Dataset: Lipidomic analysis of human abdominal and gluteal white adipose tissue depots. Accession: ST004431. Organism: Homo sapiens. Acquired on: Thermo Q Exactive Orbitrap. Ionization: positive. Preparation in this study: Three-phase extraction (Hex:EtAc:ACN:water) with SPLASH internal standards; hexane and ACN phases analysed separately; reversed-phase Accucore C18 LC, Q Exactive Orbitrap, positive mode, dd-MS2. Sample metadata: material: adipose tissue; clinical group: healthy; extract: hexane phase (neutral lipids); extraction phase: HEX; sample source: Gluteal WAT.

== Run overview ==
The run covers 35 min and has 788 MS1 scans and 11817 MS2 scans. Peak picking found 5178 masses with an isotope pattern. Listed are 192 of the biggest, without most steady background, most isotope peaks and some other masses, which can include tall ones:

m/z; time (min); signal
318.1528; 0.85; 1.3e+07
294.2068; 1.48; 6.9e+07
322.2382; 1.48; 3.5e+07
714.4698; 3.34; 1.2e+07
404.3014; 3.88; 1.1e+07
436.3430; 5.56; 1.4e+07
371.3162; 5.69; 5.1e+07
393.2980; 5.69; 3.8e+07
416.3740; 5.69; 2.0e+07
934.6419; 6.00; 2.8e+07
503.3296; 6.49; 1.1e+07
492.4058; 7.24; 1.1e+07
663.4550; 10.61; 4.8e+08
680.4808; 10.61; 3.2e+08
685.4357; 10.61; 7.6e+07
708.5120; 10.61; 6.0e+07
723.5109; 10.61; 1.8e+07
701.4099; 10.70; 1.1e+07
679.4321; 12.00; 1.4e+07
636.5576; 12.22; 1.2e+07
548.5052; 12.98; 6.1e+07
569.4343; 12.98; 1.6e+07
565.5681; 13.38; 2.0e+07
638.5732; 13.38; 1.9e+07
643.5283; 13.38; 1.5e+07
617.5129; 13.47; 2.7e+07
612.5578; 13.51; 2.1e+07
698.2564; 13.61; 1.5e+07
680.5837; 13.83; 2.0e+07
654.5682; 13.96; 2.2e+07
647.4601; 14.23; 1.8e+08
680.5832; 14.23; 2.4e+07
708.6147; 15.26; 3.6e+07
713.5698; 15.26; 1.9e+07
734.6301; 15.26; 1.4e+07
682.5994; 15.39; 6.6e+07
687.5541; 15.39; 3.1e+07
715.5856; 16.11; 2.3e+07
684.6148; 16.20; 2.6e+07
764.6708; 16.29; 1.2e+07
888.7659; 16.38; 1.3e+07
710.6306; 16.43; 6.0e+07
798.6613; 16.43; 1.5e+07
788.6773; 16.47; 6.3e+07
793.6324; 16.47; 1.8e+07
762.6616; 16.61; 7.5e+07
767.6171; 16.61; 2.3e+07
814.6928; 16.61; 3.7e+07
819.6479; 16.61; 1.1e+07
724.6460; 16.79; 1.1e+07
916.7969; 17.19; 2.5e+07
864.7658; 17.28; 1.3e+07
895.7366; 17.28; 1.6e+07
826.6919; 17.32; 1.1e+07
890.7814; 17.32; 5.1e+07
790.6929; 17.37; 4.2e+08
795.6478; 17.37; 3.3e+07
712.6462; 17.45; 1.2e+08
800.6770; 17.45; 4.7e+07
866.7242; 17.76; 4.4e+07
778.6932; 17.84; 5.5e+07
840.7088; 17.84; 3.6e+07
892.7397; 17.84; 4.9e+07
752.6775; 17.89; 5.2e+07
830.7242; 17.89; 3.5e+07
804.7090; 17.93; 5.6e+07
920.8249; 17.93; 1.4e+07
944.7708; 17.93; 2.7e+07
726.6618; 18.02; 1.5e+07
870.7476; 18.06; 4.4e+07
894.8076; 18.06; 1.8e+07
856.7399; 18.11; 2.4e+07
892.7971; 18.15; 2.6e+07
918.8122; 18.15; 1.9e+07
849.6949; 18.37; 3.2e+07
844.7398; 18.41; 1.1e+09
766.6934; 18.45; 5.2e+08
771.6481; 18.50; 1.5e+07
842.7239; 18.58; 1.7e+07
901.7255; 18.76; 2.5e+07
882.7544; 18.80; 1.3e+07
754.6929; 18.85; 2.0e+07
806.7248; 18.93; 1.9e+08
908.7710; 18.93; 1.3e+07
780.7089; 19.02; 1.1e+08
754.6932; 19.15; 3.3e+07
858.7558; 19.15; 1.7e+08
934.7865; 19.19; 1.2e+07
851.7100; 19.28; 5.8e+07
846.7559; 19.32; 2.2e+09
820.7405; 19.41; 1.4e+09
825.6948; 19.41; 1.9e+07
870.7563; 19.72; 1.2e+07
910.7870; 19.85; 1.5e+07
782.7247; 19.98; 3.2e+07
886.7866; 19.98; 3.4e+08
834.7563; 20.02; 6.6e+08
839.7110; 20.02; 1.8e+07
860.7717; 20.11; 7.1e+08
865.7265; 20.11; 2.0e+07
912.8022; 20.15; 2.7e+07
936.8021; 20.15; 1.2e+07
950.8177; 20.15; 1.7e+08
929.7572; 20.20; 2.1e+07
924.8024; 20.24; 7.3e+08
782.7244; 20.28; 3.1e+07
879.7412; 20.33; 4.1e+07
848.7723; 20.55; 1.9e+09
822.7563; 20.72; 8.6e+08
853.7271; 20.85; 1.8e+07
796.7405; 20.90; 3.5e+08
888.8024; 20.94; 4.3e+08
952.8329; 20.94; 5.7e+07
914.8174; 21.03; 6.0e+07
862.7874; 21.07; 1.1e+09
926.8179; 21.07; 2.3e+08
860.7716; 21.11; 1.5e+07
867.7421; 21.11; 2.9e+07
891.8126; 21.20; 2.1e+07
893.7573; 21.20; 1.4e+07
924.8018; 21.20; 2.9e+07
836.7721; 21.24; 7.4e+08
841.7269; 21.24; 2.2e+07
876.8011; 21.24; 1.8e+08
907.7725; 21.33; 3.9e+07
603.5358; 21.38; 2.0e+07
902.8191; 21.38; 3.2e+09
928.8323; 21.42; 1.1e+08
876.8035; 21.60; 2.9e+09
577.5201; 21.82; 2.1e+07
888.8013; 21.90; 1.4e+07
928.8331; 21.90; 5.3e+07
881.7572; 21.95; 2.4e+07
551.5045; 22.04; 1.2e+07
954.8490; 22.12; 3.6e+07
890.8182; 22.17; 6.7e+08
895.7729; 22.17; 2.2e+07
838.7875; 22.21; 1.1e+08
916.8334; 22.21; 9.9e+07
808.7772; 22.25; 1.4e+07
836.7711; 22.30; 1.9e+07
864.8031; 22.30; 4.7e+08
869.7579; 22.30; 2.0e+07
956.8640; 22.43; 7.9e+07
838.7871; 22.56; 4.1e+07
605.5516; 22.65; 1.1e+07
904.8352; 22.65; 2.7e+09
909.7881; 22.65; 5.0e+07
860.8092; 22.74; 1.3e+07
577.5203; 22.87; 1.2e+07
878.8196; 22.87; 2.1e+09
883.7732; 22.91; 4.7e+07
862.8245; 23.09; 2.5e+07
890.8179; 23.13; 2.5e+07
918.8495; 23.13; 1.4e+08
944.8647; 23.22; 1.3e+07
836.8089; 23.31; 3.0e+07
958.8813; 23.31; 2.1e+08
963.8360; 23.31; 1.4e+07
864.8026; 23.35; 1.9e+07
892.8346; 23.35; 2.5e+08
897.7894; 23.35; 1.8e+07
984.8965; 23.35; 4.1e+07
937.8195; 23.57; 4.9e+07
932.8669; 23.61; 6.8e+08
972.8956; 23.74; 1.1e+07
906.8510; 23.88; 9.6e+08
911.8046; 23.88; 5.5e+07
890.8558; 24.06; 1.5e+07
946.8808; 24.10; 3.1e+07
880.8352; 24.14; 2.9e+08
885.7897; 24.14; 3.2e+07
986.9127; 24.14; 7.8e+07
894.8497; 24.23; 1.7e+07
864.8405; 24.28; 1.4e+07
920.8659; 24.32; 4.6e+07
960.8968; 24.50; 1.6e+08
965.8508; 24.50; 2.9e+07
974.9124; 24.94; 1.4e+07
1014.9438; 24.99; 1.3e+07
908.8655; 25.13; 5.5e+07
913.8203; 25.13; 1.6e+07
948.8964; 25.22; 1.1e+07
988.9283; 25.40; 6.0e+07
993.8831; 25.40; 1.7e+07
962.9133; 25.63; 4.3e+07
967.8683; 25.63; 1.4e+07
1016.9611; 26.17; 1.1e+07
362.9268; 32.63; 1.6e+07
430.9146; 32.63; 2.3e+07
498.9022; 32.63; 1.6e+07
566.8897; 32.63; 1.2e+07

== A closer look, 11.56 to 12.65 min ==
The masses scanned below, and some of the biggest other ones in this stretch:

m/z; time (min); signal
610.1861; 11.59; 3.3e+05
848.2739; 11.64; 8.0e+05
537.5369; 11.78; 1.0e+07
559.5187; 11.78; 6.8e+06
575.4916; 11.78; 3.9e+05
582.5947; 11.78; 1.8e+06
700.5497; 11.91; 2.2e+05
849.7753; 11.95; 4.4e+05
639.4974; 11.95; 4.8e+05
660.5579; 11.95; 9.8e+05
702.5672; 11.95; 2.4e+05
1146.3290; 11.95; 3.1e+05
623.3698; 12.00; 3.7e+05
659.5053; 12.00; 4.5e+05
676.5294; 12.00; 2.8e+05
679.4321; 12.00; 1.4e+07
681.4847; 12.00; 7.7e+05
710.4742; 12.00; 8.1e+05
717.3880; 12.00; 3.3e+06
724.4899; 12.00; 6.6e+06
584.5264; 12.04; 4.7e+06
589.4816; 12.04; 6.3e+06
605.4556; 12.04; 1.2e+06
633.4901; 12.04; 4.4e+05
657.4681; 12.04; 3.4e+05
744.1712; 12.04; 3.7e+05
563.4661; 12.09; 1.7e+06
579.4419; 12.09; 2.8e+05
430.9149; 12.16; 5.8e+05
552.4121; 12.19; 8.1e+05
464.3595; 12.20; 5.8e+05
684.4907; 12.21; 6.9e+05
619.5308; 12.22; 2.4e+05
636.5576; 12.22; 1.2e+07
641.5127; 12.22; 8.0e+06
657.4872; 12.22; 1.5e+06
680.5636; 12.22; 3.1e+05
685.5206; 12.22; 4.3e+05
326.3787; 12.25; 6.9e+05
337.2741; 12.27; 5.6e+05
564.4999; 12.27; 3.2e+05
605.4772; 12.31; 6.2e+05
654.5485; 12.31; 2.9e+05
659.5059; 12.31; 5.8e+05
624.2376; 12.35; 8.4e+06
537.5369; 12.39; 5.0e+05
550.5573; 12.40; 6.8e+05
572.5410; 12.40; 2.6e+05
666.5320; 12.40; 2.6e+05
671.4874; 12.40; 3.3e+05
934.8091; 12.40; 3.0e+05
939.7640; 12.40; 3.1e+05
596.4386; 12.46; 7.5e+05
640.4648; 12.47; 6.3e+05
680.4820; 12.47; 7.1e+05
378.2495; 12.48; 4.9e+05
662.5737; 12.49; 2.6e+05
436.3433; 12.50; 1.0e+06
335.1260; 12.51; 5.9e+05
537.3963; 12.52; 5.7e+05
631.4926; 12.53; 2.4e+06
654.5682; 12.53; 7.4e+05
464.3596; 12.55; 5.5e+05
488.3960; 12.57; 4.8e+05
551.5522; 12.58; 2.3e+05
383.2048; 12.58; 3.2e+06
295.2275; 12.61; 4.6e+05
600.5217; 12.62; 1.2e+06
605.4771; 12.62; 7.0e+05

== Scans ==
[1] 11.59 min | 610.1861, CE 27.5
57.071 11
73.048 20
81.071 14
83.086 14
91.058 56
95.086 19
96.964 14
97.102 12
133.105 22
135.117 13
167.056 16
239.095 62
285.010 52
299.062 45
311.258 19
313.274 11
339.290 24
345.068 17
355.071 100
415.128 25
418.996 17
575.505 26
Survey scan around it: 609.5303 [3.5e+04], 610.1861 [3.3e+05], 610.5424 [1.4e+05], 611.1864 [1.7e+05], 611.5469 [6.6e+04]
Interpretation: Reads as siloxane background ion. This scan alone may not settle the call.

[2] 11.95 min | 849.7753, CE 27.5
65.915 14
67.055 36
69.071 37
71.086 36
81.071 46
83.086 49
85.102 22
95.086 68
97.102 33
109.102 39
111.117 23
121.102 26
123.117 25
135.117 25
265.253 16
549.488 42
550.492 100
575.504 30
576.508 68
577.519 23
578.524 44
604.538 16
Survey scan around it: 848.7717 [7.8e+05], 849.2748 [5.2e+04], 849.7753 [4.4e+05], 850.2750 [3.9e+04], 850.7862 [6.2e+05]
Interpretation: Composition C53H102NO6+; not identified further. Likely class: Glycerolipids. The selected precursor is its M+1 isotope peak.

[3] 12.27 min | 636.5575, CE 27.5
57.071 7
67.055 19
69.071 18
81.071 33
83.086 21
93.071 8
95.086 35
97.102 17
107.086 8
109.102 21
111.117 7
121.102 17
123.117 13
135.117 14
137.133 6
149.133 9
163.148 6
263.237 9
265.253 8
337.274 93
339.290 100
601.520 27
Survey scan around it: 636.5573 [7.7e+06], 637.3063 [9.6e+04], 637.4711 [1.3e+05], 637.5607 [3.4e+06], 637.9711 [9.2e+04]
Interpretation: [M+NH4]+ of DG 18:1_18:2, C39H70O5 (rule-based lipid annotation).
Fragment ions:
- 601.520 C39H69O4+ loss of H2O + NH3
- 339.290 C21H39O3+
- 337.274 C21H37O3+
- 265.253 C18H33O+
- 263.237 C18H31O+
- 163.148 C12H19+
- 111.117 C8H15+
- 109.102 C8H13+
- 107.086 C8H11+
- 97.102 C7H13+
- 95.086 C7H11+
- 93.071 C7H9+
- 83.086 C6H11+
- 81.071 C6H9+
- 69.071 C5H9+
- 67.055 C5H7+
- 57.071 C4H9+

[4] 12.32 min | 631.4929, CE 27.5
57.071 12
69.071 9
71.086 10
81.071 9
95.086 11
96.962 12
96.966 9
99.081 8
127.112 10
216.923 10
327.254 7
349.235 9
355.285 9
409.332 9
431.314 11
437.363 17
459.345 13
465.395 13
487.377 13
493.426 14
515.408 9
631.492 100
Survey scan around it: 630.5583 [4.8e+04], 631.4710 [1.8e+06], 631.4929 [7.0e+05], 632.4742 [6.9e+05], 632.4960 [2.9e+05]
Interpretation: Likely formula C37H68O6 ([M+Na]+, ion C37H68NaO6+). Likely class: Glycerolipids. This scan alone may not settle the call. The spectrum may be mixed.
Fragment ions:
- 631.492 C37H68NaO6+ precursor
- 515.408 C31H56NaO4+ loss of C6H12O2
- 487.377 C29H52NaO4+ loss of C8H16O2
- 431.314 C25H44NaO4+
- 409.332 C25H45O4+
- 355.285 C21H39O4+
- 327.254 C19H35O4+
- 127.112 C8H15O+
- 99.081 C6H11O+
- 95.086 C7H11+
- 81.071 C6H9+
- 71.086 C5H11+
- 69.071 C5H9+
- 57.071 C4H9+

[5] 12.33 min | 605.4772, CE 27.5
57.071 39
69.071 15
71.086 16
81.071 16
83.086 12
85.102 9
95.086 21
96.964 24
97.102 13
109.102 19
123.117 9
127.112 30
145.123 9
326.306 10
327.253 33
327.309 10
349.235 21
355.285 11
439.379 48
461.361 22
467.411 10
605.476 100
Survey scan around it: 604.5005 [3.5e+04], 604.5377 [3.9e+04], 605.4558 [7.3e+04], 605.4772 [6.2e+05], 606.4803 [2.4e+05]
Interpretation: Likely formula C35H66O6 ([M+Na]+, ion C35H66NaO6+). Likely class: Glycerolipids.
Fragment ions:
- 605.476 C35H66NaO6+ precursor
- 461.361 C27H50NaO4+ loss of C8H16O2
- 355.285 C21H39O4+
- 327.253 C17H36NaO4+
- 145.123 C8H17O2+
- 127.112 C8H15O+
- 109.102 C8H13+
- 97.102 C7H13+
- 95.086 C7H11+
- 85.102 C6H13+
- 83.086 C6H11+
- 81.071 C6H9+
- 71.086 C5H11+
- 69.071 C5H9+
- 57.071 C4H9+

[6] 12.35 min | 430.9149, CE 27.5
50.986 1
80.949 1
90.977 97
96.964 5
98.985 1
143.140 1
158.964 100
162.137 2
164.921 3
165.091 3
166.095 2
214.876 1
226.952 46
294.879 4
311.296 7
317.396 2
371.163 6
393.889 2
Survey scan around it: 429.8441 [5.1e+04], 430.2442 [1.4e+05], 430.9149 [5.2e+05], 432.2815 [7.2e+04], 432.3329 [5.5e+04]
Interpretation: Reads as salt cluster ion.

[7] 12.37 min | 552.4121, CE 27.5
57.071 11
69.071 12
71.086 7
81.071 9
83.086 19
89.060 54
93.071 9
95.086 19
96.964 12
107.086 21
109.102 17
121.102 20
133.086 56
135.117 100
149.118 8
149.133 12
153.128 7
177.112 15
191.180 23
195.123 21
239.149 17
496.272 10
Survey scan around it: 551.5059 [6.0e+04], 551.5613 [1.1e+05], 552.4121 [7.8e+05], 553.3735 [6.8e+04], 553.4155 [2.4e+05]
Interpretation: Ion formula probably C28H58NO9+.
Fragment ions:
- 239.149 C10H23O6+
- 195.123 C8H19O5+
- 191.180 C14H23+
- 177.112 C8H17O4+
- 153.128 C10H17O+
- 133.086 C6H13O3+
- 109.102 C8H13+
- 107.086 C8H11+
- 95.086 C7H11+
- 93.071 C7H9+
- 89.060 C4H9O2+
- 83.086 C6H11+
- 81.071 C6H9+
- 71.086 C5H11+
- 69.071 C5H9+
- 57.071 C4H9+

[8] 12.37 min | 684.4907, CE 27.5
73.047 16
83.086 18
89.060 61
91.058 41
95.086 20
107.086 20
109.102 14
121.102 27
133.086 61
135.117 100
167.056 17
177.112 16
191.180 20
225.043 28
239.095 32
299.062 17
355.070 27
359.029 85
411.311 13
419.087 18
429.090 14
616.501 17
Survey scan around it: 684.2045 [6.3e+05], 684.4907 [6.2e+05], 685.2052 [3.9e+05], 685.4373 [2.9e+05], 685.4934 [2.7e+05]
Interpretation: Ion formula probably C34H70NO12+. This spectrum alone may not be enough to confirm it. The spectrum may be mixed.
Fragment ions:
- 299.062 C9H15O11+
- 239.095 C15H13NO2+•
- 191.180 C14H23+
- 177.112 C8H17O4+
- 167.056 C5H11O6+
- 133.086 C6H13O3+
- 109.102 C8H13+
- 107.086 C8H11+
- 95.086 C7H11+
- 89.060 C4H9O2+
- 83.086 C6H11+

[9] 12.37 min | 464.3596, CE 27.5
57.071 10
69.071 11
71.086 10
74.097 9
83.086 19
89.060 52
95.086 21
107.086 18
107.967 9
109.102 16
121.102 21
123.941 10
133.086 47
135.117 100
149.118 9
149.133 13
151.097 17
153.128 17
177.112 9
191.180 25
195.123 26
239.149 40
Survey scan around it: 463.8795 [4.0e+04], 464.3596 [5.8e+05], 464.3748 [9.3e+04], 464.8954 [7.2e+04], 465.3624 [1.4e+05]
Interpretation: Ion formula probably C24H50NO7+. This spectrum alone may not be enough to confirm it.
Ranked candidates for C24H46O7 [M+NH4]+:
- Tetraethylene glycol di(2-ethylhexanoate), CCCCC(CC)C(=O)OCCOCCOCCOCCOC(=O)C(CC)CCCC 0.48
- 2-[2-[2-(2-octanoyloxyethoxy)ethoxy]ethoxy]ethyl octanoate, CCCCCCCC(=O)OCCOCCOCCOCCOC(=O)CCCCCCC 0.03
- something else 0.49
Fragment ions:
- 239.149 C10H23O6+
- 195.123 C8H19O5+
- 191.180 C14H23+
- 153.128 C10H17O+
- 151.097 C6H15O4+
- 109.102 C8H13+
- 107.086 C8H11+
- 95.086 C7H11+
- 83.086 C6H11+
- 71.086 C5H11+
- 69.071 C5H9+
- 57.071 C4H9+

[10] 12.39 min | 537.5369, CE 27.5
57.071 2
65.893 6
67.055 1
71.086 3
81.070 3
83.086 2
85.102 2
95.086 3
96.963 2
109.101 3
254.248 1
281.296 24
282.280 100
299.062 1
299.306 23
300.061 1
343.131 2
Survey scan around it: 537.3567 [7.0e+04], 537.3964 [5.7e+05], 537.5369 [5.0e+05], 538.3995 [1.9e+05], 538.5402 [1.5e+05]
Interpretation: [M+H]+ of C34H68N2O2; probably N-[2-(hexadecanoylamino)ethyl]hexadecanamide, CCCCCCCCCCCCCCCC(=O)NCCNC(=O)CCCCCCCCCCCCCCC or a near isomer. Likely class: Fatty Acyls. The spectrum may be mixed.
Fragment ions:
- 299.306 C18H39N2O+
- 282.280 C18H36NO+
- 281.296 C18H37N2+

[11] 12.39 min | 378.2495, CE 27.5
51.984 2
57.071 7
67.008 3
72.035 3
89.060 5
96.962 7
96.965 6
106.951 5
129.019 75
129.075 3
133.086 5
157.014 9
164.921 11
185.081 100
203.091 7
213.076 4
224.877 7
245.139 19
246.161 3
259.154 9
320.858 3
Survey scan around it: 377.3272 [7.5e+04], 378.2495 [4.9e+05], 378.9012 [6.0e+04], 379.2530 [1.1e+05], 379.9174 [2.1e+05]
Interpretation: [M+NH4]+ of C18H32O7, probably Tributyl citrate, CCCCOC(=O)CC(O)(CC(=O)OCCCC)C(=O)OCCCC. Likely class: Carboxylic acids and derivatives.
Ranked candidates for C18H32O7 [M+NH4]+:
- Tributyl citrate, CCCCOC(=O)CC(O)(CC(=O)OCCCC)C(=O)OCCCC 0.72
- tris(2-methylpropyl) 2-hydroxypropane-1,2,3-tricarboxylate, CC(C)COC(=O)CC(O)(CC(=O)OCC(C)C)C(=O)OCC(C)C 0.05
- dibutyl 2-(1-butylperoxyethenyl)-2-hydroxybutanedioate, C=C(OOCCCC)C(O)(CC(=O)OCCCC)C(=O)OCCCC 0.03
- something else 0.20
Fragment ions:
- 259.154 C13H23O5+ loss of C5H13NO2
- 245.139 C12H21O5+ (*C(O)(CC(=O)OCCCC)C(=O)OCCCC)
- 203.091 C9H15O5+ loss of C9H21NO2
- 185.081 C9H13O4+
- 157.014 C6H5O5+
- 133.086 C6H13O3+
- 129.019 C5H5O4+
- 89.060 C4H9O2+
- 57.071 C4H9+ (*CCCC)

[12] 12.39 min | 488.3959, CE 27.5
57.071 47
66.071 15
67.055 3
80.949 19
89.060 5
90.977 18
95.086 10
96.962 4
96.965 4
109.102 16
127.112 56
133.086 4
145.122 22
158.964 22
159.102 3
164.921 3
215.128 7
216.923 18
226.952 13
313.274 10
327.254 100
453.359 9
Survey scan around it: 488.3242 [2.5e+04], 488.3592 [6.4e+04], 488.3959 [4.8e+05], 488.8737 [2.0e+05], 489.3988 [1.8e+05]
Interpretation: Ion formula probably C27H54NO6+.
Fragment ions:
- 453.359 C27H49O5+ loss of H2O + NH3
- 327.254 C19H35O4+ loss of C8H19NO2
- 313.274 C19H37O3+ loss of C8H17NO3
- 215.128 C11H19O4+
- 145.122 C8H17O2+
- 127.112 C8H15O+
- 109.102 C8H13+
- 95.086 C7H11+
- 57.071 C4H9+

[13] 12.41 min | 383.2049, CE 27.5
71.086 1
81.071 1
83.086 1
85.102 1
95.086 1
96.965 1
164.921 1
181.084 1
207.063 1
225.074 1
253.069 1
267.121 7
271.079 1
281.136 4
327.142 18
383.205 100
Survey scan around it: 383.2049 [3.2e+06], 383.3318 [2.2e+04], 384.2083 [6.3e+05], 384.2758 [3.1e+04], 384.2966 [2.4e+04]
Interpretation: [M+Na]+ of C18H32O7, probably Tributyl citrate, CCCCOC(=O)CC(O)(CC(=O)OCCCC)C(=O)OCCCC. Likely class: Carboxylic acids and derivatives.
Ranked candidates for C18H32O7 [M+Na]+:
- Tributyl citrate, CCCCOC(=O)CC(O)(CC(=O)OCCCC)C(=O)OCCCC 0.89
- tris(2-methylpropyl) 2-hydroxypropane-1,2,3-tricarboxylate, CC(C)COC(=O)CC(O)(CC(=O)OCC(C)C)C(=O)OCC(C)C 0.06
- something else 0.05
Fragment ions:
- 383.205 C18H32NaO7+ precursor
- 327.142 C14H24NaO7+ loss of C4H8
- 267.121 C12H20NaO5+ loss of C6H12O2
- 207.063 C9H12NaO4+ loss of C9H20O3
- 95.086 C7H11+
- 85.102 C6H13+
- 81.071 C6H9+
- 71.086 C5H11+

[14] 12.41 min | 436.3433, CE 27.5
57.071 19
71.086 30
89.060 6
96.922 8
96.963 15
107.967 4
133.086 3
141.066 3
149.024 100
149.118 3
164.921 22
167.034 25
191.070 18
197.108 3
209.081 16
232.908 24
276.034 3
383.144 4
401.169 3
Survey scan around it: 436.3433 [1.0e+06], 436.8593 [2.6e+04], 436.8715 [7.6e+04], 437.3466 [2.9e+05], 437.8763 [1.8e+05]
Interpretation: [M+NH4]+ of C26H42O4; a weak lead is Diisononyl phthalate, CC(C)CCCCCCOC(=O)c1ccccc1C(=O)OCCCCCCC(C)C or something close to it.
Ranked candidates for C26H42O4 [M+NH4]+:
- Diisononyl phthalate, CC(C)CCCCCCOC(=O)c1ccccc1C(=O)OCCCCCCC(C)C 0.27
- 3-O-pentadecyl 1-O-propyl benzene-1,3-dicarboxylate, CCCCCCCCCCCCCCCOC(=O)c1cccc(C(=O)OCCC)c1 0.03
- Dinonyl phthalate, CCCCCCCCCOC(=O)c1ccccc1C(=O)OCCCCCCCCC 0.03
- Octyl decyl phthalate, CCCCCCCCCCOC(=O)c1ccccc1C(=O)OCCCCCCCC 0.03
- something else 0.64
Fragment ions:
- 209.081 C11H13O4+
- 191.070 C11H11O3+
- 167.034 C8H7O4+
- 149.024 C8H5O3+
- 71.086 C5H11+
- 57.071 C4H9+

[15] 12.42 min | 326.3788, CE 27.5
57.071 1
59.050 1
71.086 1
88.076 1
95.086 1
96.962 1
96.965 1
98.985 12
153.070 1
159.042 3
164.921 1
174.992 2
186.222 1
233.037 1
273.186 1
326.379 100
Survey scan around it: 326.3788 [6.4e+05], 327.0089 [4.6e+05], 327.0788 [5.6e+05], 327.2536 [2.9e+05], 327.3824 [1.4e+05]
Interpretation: Ion formula probably C22H48N+.

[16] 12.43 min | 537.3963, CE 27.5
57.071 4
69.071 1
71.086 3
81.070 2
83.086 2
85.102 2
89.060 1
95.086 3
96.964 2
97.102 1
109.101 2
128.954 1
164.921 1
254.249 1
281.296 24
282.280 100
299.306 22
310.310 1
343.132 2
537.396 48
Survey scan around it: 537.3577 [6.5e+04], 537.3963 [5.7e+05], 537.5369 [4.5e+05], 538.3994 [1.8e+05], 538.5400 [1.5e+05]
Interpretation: Tentative formulas, best first: C26H58N4O3PS+, score 0.30. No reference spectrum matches. The spectrum may be mixed.

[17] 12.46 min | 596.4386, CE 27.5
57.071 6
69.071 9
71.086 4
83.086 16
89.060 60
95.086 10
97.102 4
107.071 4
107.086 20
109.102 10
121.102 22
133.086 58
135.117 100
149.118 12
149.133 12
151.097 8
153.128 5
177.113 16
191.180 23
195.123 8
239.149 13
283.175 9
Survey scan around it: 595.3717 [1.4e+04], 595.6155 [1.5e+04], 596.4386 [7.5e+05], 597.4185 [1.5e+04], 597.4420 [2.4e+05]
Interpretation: Ion formula probably C30H62NO10+.
Fragment ions:
- 239.149 C10H23O6+
- 195.123 C8H19O5+
- 191.180 C14H23+
- 177.113 C8H17O4+
- 153.128 C10H17O+
- 151.097 C6H15O4+
- 133.086 C6H13O3+
- 109.102 C8H13+
- 107.086 C8H11+
- 107.071 C4H11O3+
- 97.102 C7H13+
- 95.086 C7H11+
- 89.060 C4H9O2+
- 83.086 C6H11+
- 71.086 C5H11+
- 69.071 C5H9+
- 57.071 C4H9+

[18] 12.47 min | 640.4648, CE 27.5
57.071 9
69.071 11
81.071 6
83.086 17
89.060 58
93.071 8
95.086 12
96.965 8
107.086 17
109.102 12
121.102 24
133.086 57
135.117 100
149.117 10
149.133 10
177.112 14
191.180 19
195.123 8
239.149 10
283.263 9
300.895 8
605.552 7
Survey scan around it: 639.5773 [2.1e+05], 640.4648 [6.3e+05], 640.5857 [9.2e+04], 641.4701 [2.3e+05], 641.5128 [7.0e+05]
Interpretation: Ion formula probably C32H66NO11+. This spectrum alone may not be enough to confirm it.
Fragment ions:
- 195.123 C8H19O5+
- 191.180 C14H23+
- 177.112 C8H17O4+
- 133.086 C6H13O3+
- 109.102 C8H13+
- 107.086 C8H11+
- 95.086 C7H11+
- 93.071 C7H9+
- 89.060 C4H9O2+
- 83.086 C6H11+
- 81.071 C6H9+
- 69.071 C5H9+
- 57.071 C4H9+

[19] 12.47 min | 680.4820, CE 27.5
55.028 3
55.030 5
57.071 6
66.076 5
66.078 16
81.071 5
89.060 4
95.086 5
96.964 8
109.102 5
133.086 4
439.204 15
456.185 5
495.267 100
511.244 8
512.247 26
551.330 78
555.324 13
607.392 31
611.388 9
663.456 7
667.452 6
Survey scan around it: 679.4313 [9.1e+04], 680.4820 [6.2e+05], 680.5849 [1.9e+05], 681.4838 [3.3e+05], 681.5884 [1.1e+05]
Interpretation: Tentatively Tris(2,4-di-tert-butylphenyl)phosphate, CC(C)(C)c1ccc(OP(=O)(Oc2ccc(C(C)(C)C)cc2C(C)(C)C)Oc2ccc(C(C)(C)C)cc2C(C)(C)C)c(C(C)(C)C)c1 (C42H63O4P, [M+NH4]+).
Ranked candidates for C42H63O4P [M+NH4]+:
- Tris(2,4-di-tert-butylphenyl)phosphate, CC(C)(C)c1ccc(OP(=O)(Oc2ccc(C(C)(C)C)cc2C(C)(C)C)Oc2ccc(C(C)(C)C)cc2C(C)(C)C)c(C(C)(C)C)c1 0.53
- something else 0.47
Fragment ions:
- 663.456 C42H64O4P+ loss of NH3
- 607.392 C38H56O4P+ loss of C4H11N
- 551.330 C34H48O4P+ loss of C8H19N
- 495.267 C30H40O4P+ loss of C12H27N
- 439.204 C26H32O4P+
- 109.102 C8H13+
- 95.086 C7H11+
- 81.071 C6H9+
- 57.071 C4H9+

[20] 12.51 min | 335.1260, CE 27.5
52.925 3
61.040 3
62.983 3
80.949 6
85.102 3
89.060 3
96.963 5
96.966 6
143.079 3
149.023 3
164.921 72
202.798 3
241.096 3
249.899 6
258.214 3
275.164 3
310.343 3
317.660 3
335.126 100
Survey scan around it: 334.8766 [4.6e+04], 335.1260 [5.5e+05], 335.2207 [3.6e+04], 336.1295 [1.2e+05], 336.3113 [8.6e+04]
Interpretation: Composition C19H20NaO4+; not identified further. Another ion of the same compound would help confirm this.

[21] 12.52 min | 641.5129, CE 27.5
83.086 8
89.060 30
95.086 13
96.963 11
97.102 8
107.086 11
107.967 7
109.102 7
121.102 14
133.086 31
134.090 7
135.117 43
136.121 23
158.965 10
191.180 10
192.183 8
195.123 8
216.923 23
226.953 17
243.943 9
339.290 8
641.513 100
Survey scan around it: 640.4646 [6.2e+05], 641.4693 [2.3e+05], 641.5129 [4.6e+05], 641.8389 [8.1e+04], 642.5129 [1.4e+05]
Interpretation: This mass peaks at the same time as that of scan 3, and the two masses fit one molecule, C39H70O5, as [M+NH4]+ there and [M+Na]+ here. So this ion is probably C39H70NaO5+.
Fragment ions:
- 641.513 C39H70NaO5+ precursor
- 195.123 C8H19O5+
- 191.180 C14H23+
- 109.102 C8H13+
- 107.086 C8H11+
- 97.102 C7H13+
- 95.086 C7H11+
- 83.086 C6H11+

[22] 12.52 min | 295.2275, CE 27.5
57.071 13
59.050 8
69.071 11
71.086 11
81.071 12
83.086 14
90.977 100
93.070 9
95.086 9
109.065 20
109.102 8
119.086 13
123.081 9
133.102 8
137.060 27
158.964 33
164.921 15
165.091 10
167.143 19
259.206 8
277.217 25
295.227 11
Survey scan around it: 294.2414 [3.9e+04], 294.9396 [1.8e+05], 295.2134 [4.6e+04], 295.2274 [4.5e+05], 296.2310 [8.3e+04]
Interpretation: Likely formula C18H30O3 ([M+H]+, ion C18H31O3+).
Fragment ions:
- 295.227 C18H31O3+ precursor
- 277.217 C18H29O2+ loss of H2O
- 259.206 C18H27O+ loss of 2 H2O
- 167.143 C11H19O+ loss of C7H12O2
- 165.091 C10H13O2+ loss of C8H18O
- 137.060 C8H9O2+ loss of C10H22O
- 133.102 C10H13+ loss of C8H18O3
- 123.081 C8H11O+ loss of C10H20O2
- 119.086 C9H11+ loss of C9H20O3
- 109.102 C8H13+ loss of C10H18O3
- 109.065 C7H9O+ loss of C11H22O2
- 95.086 C7H11+
- 93.070 C7H9+
- 83.086 C6H11+
- 81.071 C6H9+
- 71.086 C5H11+
- 69.071 C5H9+
- 59.050 C3H7O+
- 57.071 C4H9+

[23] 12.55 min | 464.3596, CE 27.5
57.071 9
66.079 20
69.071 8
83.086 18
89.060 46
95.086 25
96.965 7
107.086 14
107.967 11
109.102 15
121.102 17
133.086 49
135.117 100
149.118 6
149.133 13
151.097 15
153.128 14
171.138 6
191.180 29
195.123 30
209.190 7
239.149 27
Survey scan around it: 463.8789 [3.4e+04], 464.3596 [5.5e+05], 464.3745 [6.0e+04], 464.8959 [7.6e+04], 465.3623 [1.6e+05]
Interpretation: Ion formula probably C24H50NO7+. This spectrum alone may not be enough to confirm it.
Ranked candidates for C24H46O7 [M+NH4]+:
- Tetraethylene glycol di(2-ethylhexanoate), CCCCC(CC)C(=O)OCCOCCOCCOCCOC(=O)C(CC)CCCC 0.48
- 2-[2-[2-(2-octanoyloxyethoxy)ethoxy]ethoxy]ethyl octanoate, CCCCCCCC(=O)OCCOCCOCCOCCOC(=O)CCCCCCC 0.03
- something else 0.49
Fragment ions:
- 239.149 C10H23O6+
- 209.190 C14H25O+
- 195.123 C8H19O5+
- 191.180 C14H23+
- 171.138 C10H19O2+
- 153.128 C10H17O+
- 151.097 C6H15O4+
- 109.102 C8H13+
- 107.086 C8H11+
- 95.086 C7H11+
- 83.086 C6H11+
- 69.071 C5H9+
- 57.071 C4H9+

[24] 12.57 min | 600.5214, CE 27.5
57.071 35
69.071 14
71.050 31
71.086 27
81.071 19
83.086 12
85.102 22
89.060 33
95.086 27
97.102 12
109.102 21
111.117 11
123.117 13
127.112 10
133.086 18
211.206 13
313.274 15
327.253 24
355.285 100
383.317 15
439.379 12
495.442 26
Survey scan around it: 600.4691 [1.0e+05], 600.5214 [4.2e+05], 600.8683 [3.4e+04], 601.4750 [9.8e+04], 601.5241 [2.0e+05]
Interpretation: Likely formula C35H66O6 ([M+NH4]+, ion C35H70NO6+). Likely class: Glycerolipids.
Fragment ions:
- 495.442 C31H59O4+ loss of C4H11NO2
- 439.379 C27H51O4+ loss of C8H19NO2
- 383.317 C23H43O4+
- 355.285 C21H39O4+
- 327.253 C19H35O4+
- 211.206 C14H27O+
- 127.112 C8H15O+
- 111.117 C8H15+
- 109.102 C8H13+
- 97.102 C7H13+
- 95.086 C7H11+
- 85.102 C6H13+
- 83.086 C6H11+
- 81.071 C6H9+
- 71.086 C5H11+
- 71.050 C4H7O+
- 69.071 C5H9+
- 57.071 C4H9+

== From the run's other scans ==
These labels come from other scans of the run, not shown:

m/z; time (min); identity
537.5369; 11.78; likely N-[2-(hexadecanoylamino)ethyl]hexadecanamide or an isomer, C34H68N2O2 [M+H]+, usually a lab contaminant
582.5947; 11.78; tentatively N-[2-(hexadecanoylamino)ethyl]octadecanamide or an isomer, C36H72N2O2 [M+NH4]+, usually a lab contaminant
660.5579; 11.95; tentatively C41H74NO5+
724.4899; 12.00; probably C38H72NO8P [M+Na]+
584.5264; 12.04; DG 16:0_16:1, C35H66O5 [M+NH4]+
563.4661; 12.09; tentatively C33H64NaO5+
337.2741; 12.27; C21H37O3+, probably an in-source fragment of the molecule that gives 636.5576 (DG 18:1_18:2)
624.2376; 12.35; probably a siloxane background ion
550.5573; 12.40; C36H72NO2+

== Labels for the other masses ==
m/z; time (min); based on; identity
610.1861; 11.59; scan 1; probably a siloxane background ion
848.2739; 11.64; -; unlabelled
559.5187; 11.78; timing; probably [M+Na]+ of the molecule that gives 537.5369 (likely N-[2-(hexadecanoylamino)ethyl]hexadecanamide or an isomer), usually a lab contaminant
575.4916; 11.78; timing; probably [M+K]+ of the molecule that gives 537.5369 (likely N-[2-(hexadecanoylamino)ethyl]hexadecanamide or an isomer), usually a lab contaminant
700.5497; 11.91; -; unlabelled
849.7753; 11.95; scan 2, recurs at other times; perhaps an isotope peak of C53H102NO6+ (perhaps background, or a peak's tail)
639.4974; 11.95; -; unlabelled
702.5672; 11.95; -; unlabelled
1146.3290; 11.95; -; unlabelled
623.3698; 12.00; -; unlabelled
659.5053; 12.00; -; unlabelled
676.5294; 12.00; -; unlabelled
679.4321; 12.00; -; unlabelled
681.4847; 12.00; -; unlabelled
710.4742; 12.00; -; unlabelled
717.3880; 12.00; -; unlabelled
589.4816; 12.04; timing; probably [M+Na]+ of the molecule that gives 584.5264 (DG 16:0_16:1)
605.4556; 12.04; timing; probably [M+K]+ of the molecule that gives 584.5264 (DG 16:0_16:1)
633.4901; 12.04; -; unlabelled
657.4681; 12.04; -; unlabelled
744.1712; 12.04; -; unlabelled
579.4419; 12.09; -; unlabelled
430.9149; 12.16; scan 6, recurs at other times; probably a salt cluster ion (perhaps background, or a peak's tail)
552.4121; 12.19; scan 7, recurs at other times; tentatively C28H58NO9+ (perhaps background, or a peak's tail)
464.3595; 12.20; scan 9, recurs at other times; tentatively C24H50NO7+ (perhaps background, or a peak's tail)
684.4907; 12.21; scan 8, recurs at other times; tentatively C34H70NO12+ (the spectrum may be mixed) (perhaps background, or a peak's tail)
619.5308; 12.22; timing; probably [M+H]+ of the molecule that gives 636.5576 (DG 18:1_18:2)
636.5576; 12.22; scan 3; DG 18:1_18:2, C39H70O5 [M+NH4]+
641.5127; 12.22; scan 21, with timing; probably [M+Na]+ of the molecule that gives 636.5576 (DG 18:1_18:2)
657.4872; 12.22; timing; probably [M+K]+ of the molecule that gives 636.5576 (DG 18:1_18:2)
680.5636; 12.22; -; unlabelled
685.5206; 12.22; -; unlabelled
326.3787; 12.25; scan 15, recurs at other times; tentatively C22H48N+ (perhaps background, or a peak's tail)
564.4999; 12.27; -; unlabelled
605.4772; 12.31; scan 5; probably C35H66O6 [M+Na]+
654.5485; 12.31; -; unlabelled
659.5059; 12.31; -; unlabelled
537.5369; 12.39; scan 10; likely N-[2-(hexadecanoylamino)ethyl]hexadecanamide or an isomer, C34H68N2O2 [M+H]+ (the spectrum may be mixed), usually a lab contaminant
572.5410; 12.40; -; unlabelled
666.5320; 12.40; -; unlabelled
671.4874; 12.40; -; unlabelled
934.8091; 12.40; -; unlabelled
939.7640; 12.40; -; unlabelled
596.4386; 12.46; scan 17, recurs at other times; tentatively C30H62NO10+ (perhaps background, or a peak's tail)
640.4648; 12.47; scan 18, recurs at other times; tentatively C32H66NO11+ (perhaps background, or a peak's tail)
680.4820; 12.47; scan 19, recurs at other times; tentatively Tris(2,4-di-tert-butylphenyl)phosphate, C42H63O4P [M+NH4]+, usually a lab contaminant (perhaps background, or a peak's tail)
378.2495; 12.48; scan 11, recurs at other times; likely Tributyl citrate, C18H32O7 [M+NH4]+, usually a lab contaminant (perhaps background, or a peak's tail)
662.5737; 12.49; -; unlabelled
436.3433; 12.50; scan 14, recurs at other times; tentatively Diisononyl phthalate or an isomer, C26H42O4 [M+NH4]+, usually a lab contaminant (perhaps background, or a peak's tail)
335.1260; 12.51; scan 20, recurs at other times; probably C19H20NaO4+ (perhaps background, or a peak's tail)
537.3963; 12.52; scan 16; unlabelled
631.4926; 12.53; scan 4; probably C37H68O6 [M+Na]+ (the spectrum may be mixed)
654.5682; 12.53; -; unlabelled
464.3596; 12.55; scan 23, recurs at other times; tentatively C24H50NO7+ (perhaps background, or a peak's tail)
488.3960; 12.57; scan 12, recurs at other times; tentatively C27H54NO6+ (perhaps background, or a peak's tail)
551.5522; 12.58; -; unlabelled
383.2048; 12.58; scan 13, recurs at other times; likely Tributyl citrate, C18H32O7 [M+Na]+, usually a lab contaminant (perhaps background, or a peak's tail)
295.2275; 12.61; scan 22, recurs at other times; probably C18H30O3 [M+H]+ (perhaps background, or a peak's tail)
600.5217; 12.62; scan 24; probably C35H66O6 [M+NH4]+
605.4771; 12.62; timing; probably [M+Na]+ of the molecule that gives 600.5217 (C35H66O6)

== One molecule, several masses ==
- At 11.78 min, 3 masses probably come from one molecule, likely N-[2-(hexadecanoylamino)ethyl]hexadecanamide or an isomer (C34H68N2O2), usually a lab contaminant: 537.5369 [M+H]+, 559.5187 [M+Na]+ and 575.4916 [M+K]+.
- At 12.04 min, 3 masses probably come from one molecule, DG 16:0_16:1 (C35H66O5): 584.5264 [M+NH4]+, 589.4816 [M+Na]+ and 605.4556 [M+K]+.
- At 12.22 min, 5 masses probably come from one molecule, DG 18:1_18:2 (C39H70O5): 636.5576 [M+NH4]+, 619.5308 [M+H]+, 641.5127 [M+Na]+, 657.4872 [M+K]+ and 337.2741 fragment.
- At 12.62 min, 2 masses probably come from one molecule, C35H66O6: 600.5217 [M+NH4]+ and 605.4771 [M+Na]+.